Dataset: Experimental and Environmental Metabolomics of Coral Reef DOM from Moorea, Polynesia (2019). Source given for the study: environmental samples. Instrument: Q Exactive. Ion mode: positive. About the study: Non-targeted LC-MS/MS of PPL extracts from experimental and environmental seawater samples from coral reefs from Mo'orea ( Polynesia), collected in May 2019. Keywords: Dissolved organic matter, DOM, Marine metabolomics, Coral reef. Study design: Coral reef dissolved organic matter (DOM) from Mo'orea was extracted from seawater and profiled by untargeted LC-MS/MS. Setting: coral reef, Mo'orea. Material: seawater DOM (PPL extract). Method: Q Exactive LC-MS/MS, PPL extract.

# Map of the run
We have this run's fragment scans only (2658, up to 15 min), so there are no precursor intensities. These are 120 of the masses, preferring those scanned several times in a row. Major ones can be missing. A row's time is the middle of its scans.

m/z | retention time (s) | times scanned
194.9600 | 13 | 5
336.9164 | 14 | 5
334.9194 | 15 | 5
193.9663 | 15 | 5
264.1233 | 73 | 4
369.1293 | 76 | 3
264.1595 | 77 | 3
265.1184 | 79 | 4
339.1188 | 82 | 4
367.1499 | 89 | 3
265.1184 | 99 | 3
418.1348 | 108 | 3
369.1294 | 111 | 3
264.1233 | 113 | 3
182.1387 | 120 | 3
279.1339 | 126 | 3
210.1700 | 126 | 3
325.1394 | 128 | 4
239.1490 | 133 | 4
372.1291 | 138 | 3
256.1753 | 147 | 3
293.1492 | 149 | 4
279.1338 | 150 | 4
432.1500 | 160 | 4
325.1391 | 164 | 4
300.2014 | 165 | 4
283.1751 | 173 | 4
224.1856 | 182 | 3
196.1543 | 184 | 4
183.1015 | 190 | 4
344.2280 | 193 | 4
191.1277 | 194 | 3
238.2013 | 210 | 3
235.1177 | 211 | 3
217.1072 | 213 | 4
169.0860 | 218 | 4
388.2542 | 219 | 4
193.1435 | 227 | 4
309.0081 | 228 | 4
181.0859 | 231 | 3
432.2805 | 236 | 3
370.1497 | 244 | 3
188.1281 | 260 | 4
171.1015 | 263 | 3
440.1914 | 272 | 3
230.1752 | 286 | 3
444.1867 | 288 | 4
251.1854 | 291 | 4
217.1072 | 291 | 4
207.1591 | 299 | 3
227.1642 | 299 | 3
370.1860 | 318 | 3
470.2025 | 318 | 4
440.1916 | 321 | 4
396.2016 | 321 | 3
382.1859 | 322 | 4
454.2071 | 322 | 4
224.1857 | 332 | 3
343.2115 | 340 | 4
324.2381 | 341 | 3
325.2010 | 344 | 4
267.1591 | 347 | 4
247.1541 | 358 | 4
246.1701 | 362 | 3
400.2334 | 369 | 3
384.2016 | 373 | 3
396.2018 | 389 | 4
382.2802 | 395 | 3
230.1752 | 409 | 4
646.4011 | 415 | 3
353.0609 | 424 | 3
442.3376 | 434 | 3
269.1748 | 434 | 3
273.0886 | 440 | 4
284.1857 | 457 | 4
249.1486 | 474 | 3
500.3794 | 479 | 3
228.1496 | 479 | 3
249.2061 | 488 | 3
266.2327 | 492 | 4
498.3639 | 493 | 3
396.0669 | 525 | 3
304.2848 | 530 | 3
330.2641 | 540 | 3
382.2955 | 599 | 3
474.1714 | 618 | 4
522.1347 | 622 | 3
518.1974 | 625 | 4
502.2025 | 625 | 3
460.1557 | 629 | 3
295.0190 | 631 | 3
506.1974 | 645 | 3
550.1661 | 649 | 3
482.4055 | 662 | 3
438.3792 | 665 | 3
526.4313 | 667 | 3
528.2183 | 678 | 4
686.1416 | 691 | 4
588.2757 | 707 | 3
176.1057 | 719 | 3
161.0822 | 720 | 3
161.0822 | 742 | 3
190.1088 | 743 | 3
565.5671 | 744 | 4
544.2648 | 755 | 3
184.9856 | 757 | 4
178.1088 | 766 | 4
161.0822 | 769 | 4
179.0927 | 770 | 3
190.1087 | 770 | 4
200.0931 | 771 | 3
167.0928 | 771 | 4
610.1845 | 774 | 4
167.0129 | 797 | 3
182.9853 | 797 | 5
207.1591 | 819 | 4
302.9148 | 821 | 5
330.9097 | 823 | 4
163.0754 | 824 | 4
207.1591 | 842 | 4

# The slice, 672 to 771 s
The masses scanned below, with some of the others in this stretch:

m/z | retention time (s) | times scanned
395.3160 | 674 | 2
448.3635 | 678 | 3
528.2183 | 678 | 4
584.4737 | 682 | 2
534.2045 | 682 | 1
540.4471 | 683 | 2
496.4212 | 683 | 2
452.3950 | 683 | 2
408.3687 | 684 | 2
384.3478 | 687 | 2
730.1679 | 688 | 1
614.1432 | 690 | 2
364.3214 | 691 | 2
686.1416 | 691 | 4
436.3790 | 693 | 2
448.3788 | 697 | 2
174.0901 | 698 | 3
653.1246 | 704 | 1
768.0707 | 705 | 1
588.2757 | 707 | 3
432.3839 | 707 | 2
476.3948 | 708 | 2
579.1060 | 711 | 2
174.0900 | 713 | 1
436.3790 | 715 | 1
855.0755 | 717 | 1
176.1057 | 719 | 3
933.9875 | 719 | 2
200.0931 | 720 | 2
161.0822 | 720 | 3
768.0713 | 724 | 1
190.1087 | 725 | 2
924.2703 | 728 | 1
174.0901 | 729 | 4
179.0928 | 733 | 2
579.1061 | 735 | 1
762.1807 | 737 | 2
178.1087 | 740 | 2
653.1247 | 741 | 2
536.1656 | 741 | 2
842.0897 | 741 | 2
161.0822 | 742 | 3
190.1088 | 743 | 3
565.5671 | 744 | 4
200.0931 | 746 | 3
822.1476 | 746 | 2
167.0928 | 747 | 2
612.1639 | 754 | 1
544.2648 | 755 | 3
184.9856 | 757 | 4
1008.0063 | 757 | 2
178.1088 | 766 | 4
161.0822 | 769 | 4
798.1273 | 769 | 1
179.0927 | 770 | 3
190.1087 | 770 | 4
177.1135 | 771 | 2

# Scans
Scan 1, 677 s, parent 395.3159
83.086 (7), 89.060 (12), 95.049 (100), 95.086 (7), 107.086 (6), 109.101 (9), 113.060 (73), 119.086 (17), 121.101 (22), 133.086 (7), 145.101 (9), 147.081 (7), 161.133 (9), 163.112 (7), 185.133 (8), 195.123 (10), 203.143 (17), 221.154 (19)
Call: Likely formula C24H42O4 ([M+H]+, ion C24H43O4+). (p = 0.85).
Assigned peaks:
  221.154: C14H21O2+
  203.143: C14H19O+
  185.133: C14H17+
  163.112: C11H15O+
  161.133: C12H17+
  147.081: C10H11O+
  145.101: C11H13+
  121.101: C9H13+
  119.086: C9H11+
  113.060: C6H9O2+
  109.101: C8H13+
  107.086: C8H11+
  95.086: C7H11+
  95.049: C6H7O+
  83.086: C6H11+

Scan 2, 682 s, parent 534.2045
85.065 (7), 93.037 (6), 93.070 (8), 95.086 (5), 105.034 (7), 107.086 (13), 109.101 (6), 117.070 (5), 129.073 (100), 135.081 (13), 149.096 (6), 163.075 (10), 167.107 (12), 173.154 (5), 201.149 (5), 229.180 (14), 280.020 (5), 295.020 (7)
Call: Small ions: 173.154 C10H21O2+, 167.107 C10H15O2+, 149.096 C10H13O+, 135.081 C9H11O+, 109.101 C8H13+, 107.086 C8H11+, 95.086 C7H11+, 93.070 C7H9+, 85.065 C5H9O+.

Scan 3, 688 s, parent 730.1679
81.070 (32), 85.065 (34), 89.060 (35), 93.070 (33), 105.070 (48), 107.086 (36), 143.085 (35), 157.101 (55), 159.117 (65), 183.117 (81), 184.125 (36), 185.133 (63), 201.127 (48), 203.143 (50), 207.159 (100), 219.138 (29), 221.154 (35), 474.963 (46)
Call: Small ions: 159.117 C12H15+, 157.101 C12H13+, 143.085 C11H11+, 107.086 C8H11+, 105.070 C8H9+, 93.070 C7H9+, 89.060 C4H9O2+, 85.065 C5H9O+, 81.070 C6H9+. Often a marker: 89.060 (polyethylene glycol unit); isomers are possible.

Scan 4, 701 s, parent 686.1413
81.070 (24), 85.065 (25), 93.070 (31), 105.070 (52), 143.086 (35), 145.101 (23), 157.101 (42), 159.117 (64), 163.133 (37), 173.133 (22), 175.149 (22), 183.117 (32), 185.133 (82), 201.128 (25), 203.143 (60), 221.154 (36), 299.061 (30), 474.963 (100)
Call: Small ions: 173.133 C13H17+, 163.133 C8H19O3+, 159.117 C12H15+, 157.101 C12H13+, 145.101 C11H13+, 143.086 C11H11+, 105.070 C8H9+, 93.070 C7H9+, 85.065 C5H9O+, 81.070 C6H9+.

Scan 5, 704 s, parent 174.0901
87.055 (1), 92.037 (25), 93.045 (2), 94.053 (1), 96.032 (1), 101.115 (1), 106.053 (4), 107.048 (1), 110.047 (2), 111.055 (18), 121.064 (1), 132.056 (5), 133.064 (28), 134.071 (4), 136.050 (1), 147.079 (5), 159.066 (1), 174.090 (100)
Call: Neutral losses: HCN to 147.079. Small ions: 134.071 C7H8N3+, 132.056 C7H6N3+.

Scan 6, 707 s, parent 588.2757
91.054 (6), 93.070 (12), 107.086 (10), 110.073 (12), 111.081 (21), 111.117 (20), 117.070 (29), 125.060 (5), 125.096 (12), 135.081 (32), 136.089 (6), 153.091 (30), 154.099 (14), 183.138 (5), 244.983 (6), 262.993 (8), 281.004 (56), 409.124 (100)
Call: Small ions: 153.091 C9H13O2+, 135.081 C9H11O+, 125.096 C8H13O+, 117.070 C9H9+, 111.117 C8H15+, 111.081 C7H11O+, 107.086 C8H11+, 93.070 C7H9+, 91.054 C7H7+.

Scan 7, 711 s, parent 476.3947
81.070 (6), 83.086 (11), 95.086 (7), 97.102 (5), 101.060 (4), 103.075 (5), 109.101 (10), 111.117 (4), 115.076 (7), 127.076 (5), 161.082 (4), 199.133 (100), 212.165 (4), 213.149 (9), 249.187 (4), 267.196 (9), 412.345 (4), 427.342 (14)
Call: Likely formula C26H50O6 ([M+NH4]+, ion C26H54NO6+). A better scan would help confirm this. (p = 0.89).
Assigned peaks:
  427.342: C25H47O5+
  213.149: C12H21O3+
  212.165: C12H22NO2+
  199.133: C11H19O3+
  127.076: C7H11O2+
  115.076: C6H11O2+
  111.117: C8H15+
  109.101: C8H13+
  103.075: C5H11O2+
  101.060: C5H9O2+
  97.102: C7H13+
  95.086: C7H11+
  83.086: C6H11+
  81.070: C6H9+

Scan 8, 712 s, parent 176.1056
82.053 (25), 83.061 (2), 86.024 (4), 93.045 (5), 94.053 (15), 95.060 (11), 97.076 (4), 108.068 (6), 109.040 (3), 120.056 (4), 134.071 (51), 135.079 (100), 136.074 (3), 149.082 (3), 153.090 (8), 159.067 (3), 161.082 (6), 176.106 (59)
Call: Small ions: 161.082 C8H9N4+, 134.071 C7H8N3+.

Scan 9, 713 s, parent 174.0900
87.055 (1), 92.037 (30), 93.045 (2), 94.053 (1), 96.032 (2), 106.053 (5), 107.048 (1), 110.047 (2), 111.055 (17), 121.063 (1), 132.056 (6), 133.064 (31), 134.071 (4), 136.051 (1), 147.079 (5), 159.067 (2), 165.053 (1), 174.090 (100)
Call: Neutral losses: HCN to 147.079. Small ions: 134.071 C7H8N3+, 132.056 C7H6N3+.

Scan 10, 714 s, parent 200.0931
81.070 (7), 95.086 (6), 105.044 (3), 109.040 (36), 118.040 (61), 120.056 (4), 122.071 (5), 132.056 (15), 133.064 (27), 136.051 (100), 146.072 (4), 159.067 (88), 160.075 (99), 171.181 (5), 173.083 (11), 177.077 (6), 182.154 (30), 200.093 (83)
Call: Composition C10H10N5+; not identified further. (p = 0.93).
Assigned peaks:
  200.093: precursor
  173.083: C9H9N4+ (HCN lost)
  160.075: C8H8N4+•
  159.067: C8H7N4+ (C2H3N lost)
  133.064: C7H7N3+•
  132.056: C7H6N3+ (C3H4N2 lost)
  122.071: C6H8N3+ (C4H2N2 lost)
  120.056: C6H6N3+ (C4H4N2 lost)
  118.040: C6H4N3+ (C4H6N2 lost)

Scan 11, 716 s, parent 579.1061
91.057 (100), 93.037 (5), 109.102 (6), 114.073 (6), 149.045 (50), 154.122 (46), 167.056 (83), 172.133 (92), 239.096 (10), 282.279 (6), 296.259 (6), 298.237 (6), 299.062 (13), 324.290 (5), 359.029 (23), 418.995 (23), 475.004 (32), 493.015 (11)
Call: Reads as siloxane background ion. A better scan would help confirm this. (p = 0.93)

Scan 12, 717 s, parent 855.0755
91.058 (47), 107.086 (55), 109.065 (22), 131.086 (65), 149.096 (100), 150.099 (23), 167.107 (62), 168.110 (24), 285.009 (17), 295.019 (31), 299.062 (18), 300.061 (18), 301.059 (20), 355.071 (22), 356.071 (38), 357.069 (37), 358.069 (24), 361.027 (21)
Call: Small ions: 167.107 C10H15O2+, 149.096 C10H13O+, 131.086 C10H11+, 109.065 C7H9O+, 107.086 C8H11+.

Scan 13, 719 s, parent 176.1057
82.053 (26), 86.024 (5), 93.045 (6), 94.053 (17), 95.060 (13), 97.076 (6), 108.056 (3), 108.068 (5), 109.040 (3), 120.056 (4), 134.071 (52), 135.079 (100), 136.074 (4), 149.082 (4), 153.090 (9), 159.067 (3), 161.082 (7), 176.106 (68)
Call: Small ions: 161.082 C8H9N4+, 134.071 C7H8N3+.

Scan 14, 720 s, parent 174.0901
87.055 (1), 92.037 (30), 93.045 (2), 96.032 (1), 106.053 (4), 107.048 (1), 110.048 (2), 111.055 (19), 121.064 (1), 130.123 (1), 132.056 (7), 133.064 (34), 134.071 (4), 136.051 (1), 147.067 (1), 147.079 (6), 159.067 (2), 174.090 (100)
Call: Neutral losses: HCN to 147.079. Small ions: 134.071 C7H8N3+, 132.056 C7H6N3+.

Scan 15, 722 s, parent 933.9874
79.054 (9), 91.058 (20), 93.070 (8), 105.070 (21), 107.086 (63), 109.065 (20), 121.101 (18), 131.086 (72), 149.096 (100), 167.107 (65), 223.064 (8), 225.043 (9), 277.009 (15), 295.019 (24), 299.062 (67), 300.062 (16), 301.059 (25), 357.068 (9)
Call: Small ions: 167.107 C10H15O2+, 149.096 C10H13O+, 131.086 C10H11+, 121.101 C9H13+, 109.065 C7H9O+, 107.086 C8H11+, 105.070 C8H9+, 93.070 C7H9+, 79.054 C6H7+.

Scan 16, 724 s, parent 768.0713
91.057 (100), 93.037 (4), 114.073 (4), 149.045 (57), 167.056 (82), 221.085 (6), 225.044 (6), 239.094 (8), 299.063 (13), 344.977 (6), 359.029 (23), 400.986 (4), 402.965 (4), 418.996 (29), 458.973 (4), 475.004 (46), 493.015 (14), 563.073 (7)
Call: Reads as siloxane background ion. (p = 0.95)

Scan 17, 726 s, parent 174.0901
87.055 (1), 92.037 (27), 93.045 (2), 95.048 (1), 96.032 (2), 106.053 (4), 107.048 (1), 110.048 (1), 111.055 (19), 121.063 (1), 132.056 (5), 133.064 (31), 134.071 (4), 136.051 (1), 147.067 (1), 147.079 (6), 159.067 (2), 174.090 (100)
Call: Neutral losses: HCN to 147.079. Small ions: 159.067 C8H7N4+, 134.071 C7H8N3+, 132.056 C7H6N3+.

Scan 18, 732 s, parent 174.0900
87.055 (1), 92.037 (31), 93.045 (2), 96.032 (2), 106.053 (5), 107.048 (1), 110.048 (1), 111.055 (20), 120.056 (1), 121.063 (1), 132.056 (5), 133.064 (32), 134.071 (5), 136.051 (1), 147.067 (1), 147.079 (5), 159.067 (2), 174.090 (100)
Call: Neutral losses: HCN to 147.079. Small ions: 159.067 C8H7N4+, 134.071 C7H8N3+, 132.056 C7H6N3+.

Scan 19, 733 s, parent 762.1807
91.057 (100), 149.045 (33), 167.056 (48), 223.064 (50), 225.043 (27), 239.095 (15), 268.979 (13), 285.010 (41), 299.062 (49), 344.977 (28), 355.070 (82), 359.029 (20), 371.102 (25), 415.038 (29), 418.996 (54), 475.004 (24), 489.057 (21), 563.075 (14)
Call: Reads as siloxane background ion. (p = 0.95)

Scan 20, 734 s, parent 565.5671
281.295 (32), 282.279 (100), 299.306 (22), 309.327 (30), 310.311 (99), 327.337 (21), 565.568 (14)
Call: [M+H]+ of C36H72N2O2; probably N-[2-(hexadecanoylamino)ethyl]octadecanamide, CCCCCCCCCCCCCCCCCC(=O)NCCNC(=O)CCCCCCCCCCCCCCC or a near isomer. (p = 0.73). Likely class: Fatty Acyls.
Assigned peaks:
  565.568: precursor
  327.337: C20H43N2O+
  310.311: C20H40NO+
  309.327: C20H41N2+
  299.306: C18H39N2O+
  282.279: C18H36NO+
  281.295: C18H37N2+

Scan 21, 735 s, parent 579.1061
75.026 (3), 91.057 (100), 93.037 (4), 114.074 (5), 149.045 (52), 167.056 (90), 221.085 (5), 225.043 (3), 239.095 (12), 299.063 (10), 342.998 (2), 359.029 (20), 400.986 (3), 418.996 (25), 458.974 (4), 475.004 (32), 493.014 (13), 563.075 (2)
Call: Reads as siloxane background ion. (p = 0.95)

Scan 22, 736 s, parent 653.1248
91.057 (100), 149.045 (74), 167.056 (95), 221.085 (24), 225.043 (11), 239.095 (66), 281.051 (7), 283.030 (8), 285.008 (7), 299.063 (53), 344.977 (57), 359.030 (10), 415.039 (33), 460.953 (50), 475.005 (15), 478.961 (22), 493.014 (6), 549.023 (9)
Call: Reads as siloxane background ion. (p = 0.95)

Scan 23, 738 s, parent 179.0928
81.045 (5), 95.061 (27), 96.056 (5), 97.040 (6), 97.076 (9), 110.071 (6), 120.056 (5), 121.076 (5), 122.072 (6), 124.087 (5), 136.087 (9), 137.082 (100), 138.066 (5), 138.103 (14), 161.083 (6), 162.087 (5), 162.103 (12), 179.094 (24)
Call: Likely formula C8H10N4O ([M+H]+, ion C8H11N4O+). (p = 0.82).
Assigned peaks:
  179.094: precursor
  161.083: C8H9N4+ (H2O lost)
  138.066: C6H8N3O+ (C2H3N lost)
  137.082: C6H9N4+ (C2H2O lost)
  136.087: C7H10N3+ (HNCO lost)
  124.087: C6H10N3+ (C2HNO lost)
  122.072: C6H8N3+ (C2H3NO lost)
  121.076: C7H9N2+ (CH2N2O lost)
  120.056: C6H6N3+ (C2H5NO lost)
  110.071: C5H8N3+ (C3H3NO lost)
  97.076: C5H9N2+ (C3H2N2O lost)
  97.040: C4H5N2O+ (C4H6N2 lost)
  96.056: C4H6N3+ (C4H5NO lost)
  95.061: C5H7N2+ (C3H4N2O lost)
  81.045: C4H5N2+ (C4H6N2O lost)

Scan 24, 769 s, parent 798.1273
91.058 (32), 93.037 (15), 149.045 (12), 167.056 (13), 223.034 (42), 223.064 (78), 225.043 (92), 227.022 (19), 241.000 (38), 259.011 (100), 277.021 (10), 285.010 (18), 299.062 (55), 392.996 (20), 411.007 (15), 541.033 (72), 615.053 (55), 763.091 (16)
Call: Reads as siloxane background ion. (p = 0.95)

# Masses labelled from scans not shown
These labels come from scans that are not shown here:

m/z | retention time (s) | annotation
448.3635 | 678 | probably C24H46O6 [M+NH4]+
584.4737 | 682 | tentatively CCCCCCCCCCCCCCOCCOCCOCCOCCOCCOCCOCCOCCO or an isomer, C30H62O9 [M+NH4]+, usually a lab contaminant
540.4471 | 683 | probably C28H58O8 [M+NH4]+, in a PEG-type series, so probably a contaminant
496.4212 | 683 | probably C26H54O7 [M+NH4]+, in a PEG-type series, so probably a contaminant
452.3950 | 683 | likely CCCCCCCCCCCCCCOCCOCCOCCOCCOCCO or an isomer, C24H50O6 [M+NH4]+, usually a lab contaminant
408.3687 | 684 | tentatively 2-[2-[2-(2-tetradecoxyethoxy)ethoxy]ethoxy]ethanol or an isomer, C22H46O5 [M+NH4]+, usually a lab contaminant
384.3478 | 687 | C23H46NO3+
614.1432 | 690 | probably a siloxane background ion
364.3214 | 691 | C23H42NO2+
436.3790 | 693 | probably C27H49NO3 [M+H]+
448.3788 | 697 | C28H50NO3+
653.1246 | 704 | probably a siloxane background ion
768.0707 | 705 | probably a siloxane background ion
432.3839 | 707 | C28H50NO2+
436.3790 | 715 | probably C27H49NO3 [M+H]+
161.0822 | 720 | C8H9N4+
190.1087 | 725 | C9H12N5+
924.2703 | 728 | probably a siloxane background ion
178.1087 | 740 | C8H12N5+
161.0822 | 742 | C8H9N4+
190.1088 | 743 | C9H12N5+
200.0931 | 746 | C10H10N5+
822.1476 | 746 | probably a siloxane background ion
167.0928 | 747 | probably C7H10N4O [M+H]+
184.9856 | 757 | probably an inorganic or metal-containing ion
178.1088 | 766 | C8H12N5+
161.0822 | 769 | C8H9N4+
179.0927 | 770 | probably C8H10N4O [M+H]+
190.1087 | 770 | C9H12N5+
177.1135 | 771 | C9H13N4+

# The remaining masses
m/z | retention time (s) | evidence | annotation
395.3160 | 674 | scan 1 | probably C24H42O4 [M+H]+
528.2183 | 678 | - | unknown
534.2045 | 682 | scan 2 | unknown
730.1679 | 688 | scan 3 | unknown
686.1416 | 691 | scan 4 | unknown
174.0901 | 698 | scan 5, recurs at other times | unknown (perhaps background, or a peak's tail)
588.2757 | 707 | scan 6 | unknown
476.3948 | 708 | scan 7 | probably C26H50O6 [M+NH4]+
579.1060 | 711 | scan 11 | probably a siloxane background ion
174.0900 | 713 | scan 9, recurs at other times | unknown (perhaps background, or a peak's tail)
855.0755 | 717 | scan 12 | unknown
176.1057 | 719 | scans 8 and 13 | unknown
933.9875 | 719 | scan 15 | unknown
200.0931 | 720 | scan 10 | C10H10N5+
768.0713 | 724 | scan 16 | probably a siloxane background ion
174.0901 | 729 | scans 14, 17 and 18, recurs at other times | unknown (perhaps background, or a peak's tail)
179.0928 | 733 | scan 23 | probably C8H10N4O [M+H]+
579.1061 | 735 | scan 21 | probably a siloxane background ion
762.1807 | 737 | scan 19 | probably a siloxane background ion
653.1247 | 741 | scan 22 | probably a siloxane background ion
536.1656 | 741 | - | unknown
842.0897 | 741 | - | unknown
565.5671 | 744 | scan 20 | likely N-[2-(hexadecanoylamino)ethyl]octadecanamide or an isomer, C36H72N2O2 [M+H]+, usually a lab contaminant
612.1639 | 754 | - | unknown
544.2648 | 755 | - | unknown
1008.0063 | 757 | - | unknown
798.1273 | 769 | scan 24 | probably a siloxane background ion